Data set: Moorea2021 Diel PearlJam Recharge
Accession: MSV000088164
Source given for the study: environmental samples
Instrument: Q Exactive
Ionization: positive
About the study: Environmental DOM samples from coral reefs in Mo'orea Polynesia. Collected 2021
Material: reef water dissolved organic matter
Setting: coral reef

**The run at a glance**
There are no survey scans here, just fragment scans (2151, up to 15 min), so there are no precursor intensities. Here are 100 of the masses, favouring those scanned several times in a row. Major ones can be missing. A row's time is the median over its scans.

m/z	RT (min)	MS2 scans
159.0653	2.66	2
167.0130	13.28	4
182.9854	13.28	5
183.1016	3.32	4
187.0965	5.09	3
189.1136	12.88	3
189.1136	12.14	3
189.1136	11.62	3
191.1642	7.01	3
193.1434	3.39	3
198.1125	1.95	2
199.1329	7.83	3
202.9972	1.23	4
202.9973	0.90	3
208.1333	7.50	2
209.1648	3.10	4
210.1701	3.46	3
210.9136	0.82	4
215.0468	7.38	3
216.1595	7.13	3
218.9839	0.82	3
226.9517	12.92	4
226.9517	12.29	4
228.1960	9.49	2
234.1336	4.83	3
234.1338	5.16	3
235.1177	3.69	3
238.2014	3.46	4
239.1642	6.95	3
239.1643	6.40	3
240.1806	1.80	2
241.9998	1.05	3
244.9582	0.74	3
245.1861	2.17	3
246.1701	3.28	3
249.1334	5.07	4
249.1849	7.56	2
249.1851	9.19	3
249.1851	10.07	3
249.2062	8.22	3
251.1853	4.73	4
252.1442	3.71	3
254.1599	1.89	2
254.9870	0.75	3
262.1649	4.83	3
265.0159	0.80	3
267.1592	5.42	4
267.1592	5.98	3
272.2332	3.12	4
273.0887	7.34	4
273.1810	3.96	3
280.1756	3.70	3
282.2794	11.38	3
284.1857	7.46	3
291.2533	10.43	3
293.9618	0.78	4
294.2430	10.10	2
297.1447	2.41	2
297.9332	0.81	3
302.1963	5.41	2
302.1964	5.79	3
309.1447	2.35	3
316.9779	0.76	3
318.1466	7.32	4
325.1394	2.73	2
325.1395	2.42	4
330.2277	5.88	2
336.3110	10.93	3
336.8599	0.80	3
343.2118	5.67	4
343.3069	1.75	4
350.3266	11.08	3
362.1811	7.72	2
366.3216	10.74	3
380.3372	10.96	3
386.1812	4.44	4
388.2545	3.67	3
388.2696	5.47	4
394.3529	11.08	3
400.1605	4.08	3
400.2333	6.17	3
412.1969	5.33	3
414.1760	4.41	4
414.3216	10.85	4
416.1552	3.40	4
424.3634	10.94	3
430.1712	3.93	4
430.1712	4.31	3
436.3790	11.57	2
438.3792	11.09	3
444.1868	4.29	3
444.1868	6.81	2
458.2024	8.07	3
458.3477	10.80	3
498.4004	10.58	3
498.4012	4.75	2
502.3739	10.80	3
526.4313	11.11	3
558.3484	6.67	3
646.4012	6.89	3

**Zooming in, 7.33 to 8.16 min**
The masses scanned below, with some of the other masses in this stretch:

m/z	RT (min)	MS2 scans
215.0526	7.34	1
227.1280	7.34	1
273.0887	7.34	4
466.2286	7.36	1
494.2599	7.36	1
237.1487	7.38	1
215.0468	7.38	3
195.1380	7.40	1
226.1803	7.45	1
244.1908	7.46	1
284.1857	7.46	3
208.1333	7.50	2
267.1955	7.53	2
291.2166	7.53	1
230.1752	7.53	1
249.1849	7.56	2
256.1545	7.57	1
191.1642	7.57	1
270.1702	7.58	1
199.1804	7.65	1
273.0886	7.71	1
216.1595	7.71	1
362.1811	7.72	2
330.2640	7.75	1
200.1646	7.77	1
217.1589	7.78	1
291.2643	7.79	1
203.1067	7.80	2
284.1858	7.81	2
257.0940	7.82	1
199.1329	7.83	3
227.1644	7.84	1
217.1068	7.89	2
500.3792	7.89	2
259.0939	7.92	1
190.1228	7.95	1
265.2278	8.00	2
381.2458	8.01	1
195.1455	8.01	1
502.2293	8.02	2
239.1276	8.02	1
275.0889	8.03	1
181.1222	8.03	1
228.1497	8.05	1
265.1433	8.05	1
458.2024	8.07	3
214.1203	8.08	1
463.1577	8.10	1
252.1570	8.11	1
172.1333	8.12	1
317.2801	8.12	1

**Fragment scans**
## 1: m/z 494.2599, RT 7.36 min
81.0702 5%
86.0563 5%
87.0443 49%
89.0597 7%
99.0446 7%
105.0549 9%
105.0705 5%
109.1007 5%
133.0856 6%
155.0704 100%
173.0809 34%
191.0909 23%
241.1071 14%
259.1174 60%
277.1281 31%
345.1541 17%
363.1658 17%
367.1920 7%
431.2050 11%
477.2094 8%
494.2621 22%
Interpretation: Ion C22H40NO11+, likely [M+NH4]+ of C22H36O11; structure open. Confidence 0.98. Class: Carboxylic acids and derivatives.
Possible structures for C22H36O11 [M+NH4]+ (probability): CCOC(=O)CC(C)OC(=O)CC(C)OC(=O)CC(C)OC(=O)CC(C)OC(=O)CC(C)O (in silico) 13%; something else 87%
Assigned peaks: m/z 81.0702 C6H9+; m/z 87.0443 C4H7O2+; m/z 89.0597 C4H9O2+; m/z 99.0446 C5H7O2+; m/z 105.0549 C4H9O3+; m/z 105.0705 C8H9+; m/z 109.1007 C8H13+; m/z 133.0856 C6H13O3+; m/z 155.0704 C8H11O3+; m/z 173.0809 C8H13O4+; m/z 191.0909 C8H15O5+; m/z 241.1071 C12H17O5+; m/z 259.1174 C12H19O6+; m/z 277.1281 C12H21O7+; m/z 345.1541 C16H25O8+ (C6H15NO3 lost); m/z 363.1658 C16H27O9+ (C6H13NO2 lost); m/z 494.2621 C22H40NO11+ (precursor)

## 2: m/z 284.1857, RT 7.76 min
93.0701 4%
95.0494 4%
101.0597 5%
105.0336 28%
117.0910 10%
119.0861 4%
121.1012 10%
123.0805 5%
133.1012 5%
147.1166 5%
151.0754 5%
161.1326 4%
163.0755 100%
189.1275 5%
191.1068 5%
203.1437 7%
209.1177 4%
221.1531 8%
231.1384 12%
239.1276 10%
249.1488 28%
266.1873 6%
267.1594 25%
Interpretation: Ion C15H26NO4+, likely [M+NH4]+ of C15H22O4; structure open. Confidence 0.98.
Assigned peaks: m/z 93.0701 C7H9+ (C8H17NO4 lost); m/z 95.0494 C6H7O+ (C9H19NO3 lost); m/z 101.0597 C5H9O2+ (C10H17NO2 lost); m/z 105.0336 C7H5O+; m/z 117.0910 C6H13O2+ (C9H13NO2 lost); m/z 119.0861 C9H11+ (C6H15NO4 lost); m/z 121.1012 C9H13+ (C6H13NO4 lost); m/z 123.0805 C8H11O+ (C7H15NO3 lost); m/z 133.1012 C10H13+ (C5H13NO4 lost); m/z 147.1166 C11H15+ (C4H11NO4 lost); m/z 151.0754 C9H11O2+ (C6H15NO2 lost); m/z 161.1326 C12H17+ (C3H9NO4 lost); m/z 189.1275 C13H17O+; m/z 191.1068 C12H15O2+; m/z 203.1437 C14H19O+; m/z 209.1177 C12H17O3+ (C3H9NO lost); m/z 221.1531 C14H21O2+ (CH5NO2 lost); m/z 231.1384 C15H19O2+ (2 H2O + NH3 lost); m/z 239.1276 C13H19O4+ (C2H7N lost); m/z 249.1488 C15H21O3+ (H2O + NH3 lost); m/z 267.1594 C15H23O4+ (NH3 lost)

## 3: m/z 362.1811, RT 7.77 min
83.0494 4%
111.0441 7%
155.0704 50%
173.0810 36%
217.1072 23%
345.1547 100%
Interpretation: [M+NH4]+ of C16H24O8; best candidate, uncertain: 1,4,11,14-tetraoxacycloicosane-5,10,15,20-tetrone, O=C1CCCCC(=O)OCCOC(=O)CCCCC(=O)OCCO1. Confidence 0.54.
Possible structures for C16H24O8 [M+NH4]+ (probability): 1,4,11,14-tetraoxacycloicosane-5,10,15,20-tetrone, O=C1CCCCC(=O)OCCOC(=O)CCCCC(=O)OCCO1 54%; 1,6,11,16-tetraoxacycloicosane-2,5,12,15-tetrone, O=C1CCC(=O)OCCCCOC(=O)CCC(=O)OCCCCO1 3%; something else 43%
Assigned peaks: m/z 83.0494 C5H7O+; m/z 111.0441 C6H7O2+; m/z 155.0704 C8H11O3+; m/z 173.0810 C8H13O4+ (C8H15NO4 lost); m/z 217.1072 C10H17O5+ (C6H11NO3 lost); m/z 345.1547 C16H25O8+ (NH3 lost)

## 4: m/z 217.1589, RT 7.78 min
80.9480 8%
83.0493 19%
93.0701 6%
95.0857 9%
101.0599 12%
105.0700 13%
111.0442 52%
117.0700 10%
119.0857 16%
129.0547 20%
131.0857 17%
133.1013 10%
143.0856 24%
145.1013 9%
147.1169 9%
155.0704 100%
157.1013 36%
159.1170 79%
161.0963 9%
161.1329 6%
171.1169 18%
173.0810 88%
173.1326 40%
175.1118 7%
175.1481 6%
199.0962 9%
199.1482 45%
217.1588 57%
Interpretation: Composition C15H21O+; not identified further. Confidence 0.99.
Assigned peaks: m/z 83.0493 C5H7O+ (C10H14 lost); m/z 93.0701 C7H9+ (C8H12O lost); m/z 95.0857 C7H11+ (C8H10O lost); m/z 105.0700 C8H9+ (C7H12O lost); m/z 117.0700 C9H9+ (C6H12O lost); m/z 119.0857 C9H11+ (C6H10O lost); m/z 131.0857 C10H11+ (C5H10O lost); m/z 133.1013 C10H13+ (C5H8O lost); m/z 143.0856 C11H11+ (C4H10O lost); m/z 145.1013 C11H13+ (C4H8O lost); m/z 147.1169 C11H15+ (C4H6O lost); m/z 157.1013 C12H13+ (C3H8O lost); m/z 159.1170 C12H15+ (C3H6O lost); m/z 161.0963 C11H13O+ (C4H8 lost); m/z 161.1329 C12H17+ (C3H4O lost); m/z 171.1169 C13H15+ (C2H6O lost); m/z 173.1326 C13H17+ (C2H4O lost); m/z 175.1118 C12H15O+ (C3H6 lost); m/z 175.1481 C13H19+ (C2H2O lost); m/z 199.1482 C15H19+ (H2O lost); m/z 217.1588 C15H21O+ (precursor)

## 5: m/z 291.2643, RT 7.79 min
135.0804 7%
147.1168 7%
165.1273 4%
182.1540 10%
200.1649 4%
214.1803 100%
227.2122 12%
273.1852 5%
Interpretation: Ranked ion formulas (unconfirmed): C15H35N2O3+, score 0.18.

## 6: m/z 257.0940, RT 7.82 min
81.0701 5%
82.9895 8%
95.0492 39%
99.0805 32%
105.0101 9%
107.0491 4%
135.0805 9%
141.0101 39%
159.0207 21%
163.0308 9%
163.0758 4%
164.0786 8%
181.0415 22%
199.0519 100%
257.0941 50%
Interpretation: Ranked ion formulas (unconfirmed): C12H18O4P+, score 0.63. The first would be C12H17O4P as [M+H]+. Under C12H18O4P+: assigned ions: 199.0519 C9H12O3P+, 159.0207 C6H8O3P+, 135.0805 C9H11O+, 107.0491 C7H7O+, 99.0805 C6H11O+, 95.0492 C6H7O+, 82.9895 H4O3P+, 81.0701 C6H9+.

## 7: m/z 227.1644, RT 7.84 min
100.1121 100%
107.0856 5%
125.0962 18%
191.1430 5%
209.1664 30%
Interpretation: Ion C13H23O3+, likely [M+H]+ of C13H22O3; structure open. Some main peaks are unassigned, so the spectrum may be mixed.

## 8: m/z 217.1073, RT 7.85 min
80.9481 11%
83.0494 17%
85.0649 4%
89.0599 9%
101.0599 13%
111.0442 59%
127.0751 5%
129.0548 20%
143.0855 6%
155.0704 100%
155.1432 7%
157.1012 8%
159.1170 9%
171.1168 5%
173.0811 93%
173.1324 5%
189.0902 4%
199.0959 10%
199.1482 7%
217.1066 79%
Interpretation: [M+H]+ of C10H16O5; a weak lead is Lactone G (AA-DEG), O=C1CCCCC(=O)OCCOCCO1 or something close to it. Confidence 0.60.
Possible structures for C10H16O5 [M+H]+ (probability): Lactone G (AA-DEG), O=C1CCCCC(=O)OCCOCCO1 41%; something else 59%
Assigned peaks: m/z 83.0494 C5H7O+ (C5H10O4 lost); m/z 85.0649 C5H9O+ (C5H8O4 lost); m/z 89.0599 C4H9O2+ (C6H8O3 lost); m/z 101.0599 C5H9O2+ (C5H8O3 lost); m/z 111.0442 C6H7O2+ (C4H10O3 lost); m/z 127.0751 C7H11O2+ (C3H6O3 lost); m/z 129.0548 C6H9O3+ (C4H8O2 lost); m/z 155.0704 C8H11O3+ (C2H6O2 lost); m/z 173.0811 C8H13O4+ (C2H4O lost); m/z 199.0959 C10H15O4+ (H2O lost); m/z 217.1066 C10H17O5+ (precursor)

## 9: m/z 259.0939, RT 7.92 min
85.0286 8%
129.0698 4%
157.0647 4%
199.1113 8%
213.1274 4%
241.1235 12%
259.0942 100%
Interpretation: Composition C13H16NaO4+; not identified further. Another ion of the same compound would help confirm this.

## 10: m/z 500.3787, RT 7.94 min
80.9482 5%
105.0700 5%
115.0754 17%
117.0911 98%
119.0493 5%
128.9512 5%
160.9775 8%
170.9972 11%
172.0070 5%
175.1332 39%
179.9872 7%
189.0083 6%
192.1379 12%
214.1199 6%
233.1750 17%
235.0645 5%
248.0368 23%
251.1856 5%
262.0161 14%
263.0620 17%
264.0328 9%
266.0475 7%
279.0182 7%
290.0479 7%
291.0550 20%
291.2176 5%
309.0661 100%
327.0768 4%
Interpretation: Composition C24H54NO9+; not identified further.

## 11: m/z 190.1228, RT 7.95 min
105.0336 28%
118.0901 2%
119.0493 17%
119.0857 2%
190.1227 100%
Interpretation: Composition C12H16NO+; not identified further. Confidence 1.00.
Assigned peaks: m/z 105.0336 C7H5O+ (C5H11N lost); m/z 119.0493 C8H7O+ (C4H9N lost); m/z 119.0857 C9H11+ (C3H5NO lost); m/z 190.1227 C12H16NO+ (precursor)

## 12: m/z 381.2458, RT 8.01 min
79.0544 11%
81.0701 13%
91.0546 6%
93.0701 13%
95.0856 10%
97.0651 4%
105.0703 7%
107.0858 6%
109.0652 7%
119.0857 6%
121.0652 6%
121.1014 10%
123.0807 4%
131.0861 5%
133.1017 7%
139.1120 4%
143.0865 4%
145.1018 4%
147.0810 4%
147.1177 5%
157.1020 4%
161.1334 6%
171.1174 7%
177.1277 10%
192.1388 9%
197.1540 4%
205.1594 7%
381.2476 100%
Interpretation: Ranked ion formulas (unconfirmed): C22H37O3S+, score 0.29. Small ions: 171.1174 C13H15+, 145.1018 C11H13+, 139.1120 C9H15O+, 133.1017 C10H13+, 131.0861 C10H11+, 123.0807 C8H11O+, 121.1014 C9H13+, 121.0652 C8H9O+, 119.0857 C9H11+, 109.0652 C7H9O+, 107.0858 C8H11+, 105.0703 C8H9+, 97.0651 C6H9O+, 95.0856 C7H11+, 93.0701 C7H9+, 91.0546 C7H7+, 81.0701 C6H9+, 79.0544 C6H7+. Possible markers: 91.0546 (benzyl or tropylium).

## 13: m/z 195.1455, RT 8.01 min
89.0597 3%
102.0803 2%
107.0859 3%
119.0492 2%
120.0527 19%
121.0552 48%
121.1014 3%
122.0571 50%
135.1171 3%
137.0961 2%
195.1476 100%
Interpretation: No confident match or formula.

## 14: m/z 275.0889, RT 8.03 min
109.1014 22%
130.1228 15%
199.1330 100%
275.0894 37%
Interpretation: Composition C13H16NaO5+; not identified further. Another ion of the same compound would help confirm this. Some main peaks are unassigned, so the spectrum may be mixed.

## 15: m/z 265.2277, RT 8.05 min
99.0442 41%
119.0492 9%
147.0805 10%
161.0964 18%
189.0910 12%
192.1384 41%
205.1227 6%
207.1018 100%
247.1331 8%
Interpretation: Best ion formula, uncertain: C16H29N2O+. This spectrum alone may not be enough to confirm it. Some main peaks are unassigned, so the spectrum may be mixed.

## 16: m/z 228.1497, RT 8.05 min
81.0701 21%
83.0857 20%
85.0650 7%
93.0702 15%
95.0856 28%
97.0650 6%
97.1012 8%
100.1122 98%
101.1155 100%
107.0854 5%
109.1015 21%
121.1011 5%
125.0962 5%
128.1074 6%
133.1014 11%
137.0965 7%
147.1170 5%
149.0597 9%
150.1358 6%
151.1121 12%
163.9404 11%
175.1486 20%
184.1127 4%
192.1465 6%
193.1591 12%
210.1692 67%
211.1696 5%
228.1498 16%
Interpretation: Best ion formula, uncertain: C14H18N3+. A better scan would help confirm this.

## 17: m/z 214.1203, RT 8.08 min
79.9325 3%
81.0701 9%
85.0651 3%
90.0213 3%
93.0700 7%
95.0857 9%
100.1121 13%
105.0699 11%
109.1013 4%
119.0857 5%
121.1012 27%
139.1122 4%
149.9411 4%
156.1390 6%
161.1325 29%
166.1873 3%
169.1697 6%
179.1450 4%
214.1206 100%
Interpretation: Best ion formula, uncertain: C12H17NNaO+. Confidence 0.55.
Assigned peaks: m/z 81.0701 C6H9+ (C6H8NNaO lost); m/z 85.0651 C5H9O+ (C7H8NNa lost); m/z 93.0700 C7H9+ (C5H8NNaO lost); m/z 95.0857 C7H11+ (C5H6NNaO lost); m/z 100.1121 C6H14N+ (C6H3NaO lost); m/z 105.0699 C8H9+ (C4H8NNaO lost); m/z 109.1013 C8H13+ (C4H4NNaO lost); m/z 119.0857 C9H11+ (C3H6NNaO lost); m/z 121.1012 C9H13+ (C3H4NNaO lost); m/z 139.1122 C9H15O+ (C3H2NNa lost); m/z 161.1325 C12H17+ (NNaO lost); m/z 214.1206 C12H17NNaO+ (precursor)

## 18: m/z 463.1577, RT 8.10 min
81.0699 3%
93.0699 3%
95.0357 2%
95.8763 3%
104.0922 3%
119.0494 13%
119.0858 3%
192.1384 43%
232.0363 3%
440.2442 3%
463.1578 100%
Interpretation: Best ion formula, uncertain: C21H28NaO10+. Another ion of the same compound would help confirm this.

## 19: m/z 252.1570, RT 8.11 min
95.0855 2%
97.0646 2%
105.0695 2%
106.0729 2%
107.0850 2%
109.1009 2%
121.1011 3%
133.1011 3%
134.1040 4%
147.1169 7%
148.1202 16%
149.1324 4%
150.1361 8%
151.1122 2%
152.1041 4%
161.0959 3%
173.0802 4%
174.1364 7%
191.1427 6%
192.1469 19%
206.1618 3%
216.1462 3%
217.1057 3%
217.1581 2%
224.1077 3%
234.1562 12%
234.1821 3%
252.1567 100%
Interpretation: Composition C12H23NNaO3+; not identified further. Another ion of the same compound would help confirm this.

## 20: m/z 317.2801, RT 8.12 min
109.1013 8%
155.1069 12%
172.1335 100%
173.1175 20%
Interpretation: Best ion formula, uncertain: C17H37N2O3+. Another ion of the same compound would help confirm this. Confidence 0.82.
Assigned peaks: m/z 109.1013 C8H13+; m/z 155.1069 C9H15O2+; m/z 172.1335 C9H18NO2+ (C8H19NO lost); m/z 173.1175 C9H17O3+ (C8H20N2 lost)

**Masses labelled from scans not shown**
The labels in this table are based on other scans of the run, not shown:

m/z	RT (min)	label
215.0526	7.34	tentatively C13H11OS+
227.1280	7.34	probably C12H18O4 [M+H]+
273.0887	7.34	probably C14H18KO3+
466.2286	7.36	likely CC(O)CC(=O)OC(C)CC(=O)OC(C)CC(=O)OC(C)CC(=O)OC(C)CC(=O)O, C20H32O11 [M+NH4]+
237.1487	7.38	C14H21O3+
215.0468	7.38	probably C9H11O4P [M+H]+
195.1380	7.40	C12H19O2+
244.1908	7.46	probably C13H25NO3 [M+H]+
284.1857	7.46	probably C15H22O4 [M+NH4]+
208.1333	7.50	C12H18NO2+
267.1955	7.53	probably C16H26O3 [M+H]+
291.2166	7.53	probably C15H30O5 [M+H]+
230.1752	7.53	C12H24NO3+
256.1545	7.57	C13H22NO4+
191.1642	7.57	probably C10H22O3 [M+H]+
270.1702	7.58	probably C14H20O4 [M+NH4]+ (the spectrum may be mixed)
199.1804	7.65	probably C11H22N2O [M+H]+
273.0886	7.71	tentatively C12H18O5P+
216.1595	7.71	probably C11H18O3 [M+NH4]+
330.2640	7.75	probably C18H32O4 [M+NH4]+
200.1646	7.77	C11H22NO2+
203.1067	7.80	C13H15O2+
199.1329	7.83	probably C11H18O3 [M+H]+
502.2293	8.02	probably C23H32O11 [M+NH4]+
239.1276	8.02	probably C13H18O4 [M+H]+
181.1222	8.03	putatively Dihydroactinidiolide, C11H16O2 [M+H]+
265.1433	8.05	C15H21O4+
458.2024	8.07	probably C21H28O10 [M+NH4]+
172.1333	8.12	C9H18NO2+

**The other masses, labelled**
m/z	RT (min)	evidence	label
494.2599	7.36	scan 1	probably C22H36O11 [M+NH4]+
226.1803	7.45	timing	probably [M+H-H2O]+ of the molecule that gives 244.1908 (C13H25NO3)
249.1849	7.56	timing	probably [M+H-H2O]+ of the molecule that gives 267.1955 (C16H26O3)
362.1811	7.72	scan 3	tentatively 1,4,11,14-tetraoxacycloicosane-5,10,15,20-tetrone, C16H24O8 [M+NH4]+, usually a lab contaminant
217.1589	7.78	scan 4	C15H21O+
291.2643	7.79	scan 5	unlabelled
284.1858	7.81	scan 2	probably C15H22O4 [M+NH4]+
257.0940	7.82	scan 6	unlabelled
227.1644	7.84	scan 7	probably C13H22O3 [M+H]+ (the spectrum may be mixed)
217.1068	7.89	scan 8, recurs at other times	tentatively Lactone G (AA-DEG) or an isomer, C10H16O5 [M+H]+, usually a lab contaminant (perhaps background, or a peak's tail)
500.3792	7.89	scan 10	probably C24H54NO9+
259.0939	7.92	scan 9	probably C13H16NaO4+
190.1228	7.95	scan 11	C12H16NO+
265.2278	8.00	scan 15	tentatively C16H29N2O+ (the spectrum may be mixed)
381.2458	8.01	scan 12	unlabelled
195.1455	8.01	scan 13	unlabelled
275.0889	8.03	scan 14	probably C13H16NaO5+ (the spectrum may be mixed)
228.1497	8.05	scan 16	tentatively C14H18N3+
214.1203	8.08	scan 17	tentatively C12H17NNaO+
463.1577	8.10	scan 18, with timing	probably [M+Na]+ of the molecule that gives 458.2024 (C21H28O10)
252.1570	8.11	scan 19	probably C12H23NNaO3+
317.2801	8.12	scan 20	tentatively C17H37N2O3+

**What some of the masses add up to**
- At 7.46 min, 2 masses probably come from one molecule, C13H25NO3: 244.1908 [M+H]+ and 226.1803 [M+H-H2O]+.
- At 7.53 min, 2 masses probably come from one molecule, C16H26O3: 267.1955 [M+H]+ and 249.1849 [M+H-H2O]+.
- At 8.07 min, 2 masses probably come from one molecule, C21H28O10: 458.2024 [M+NH4]+ and 463.1577 [M+Na]+.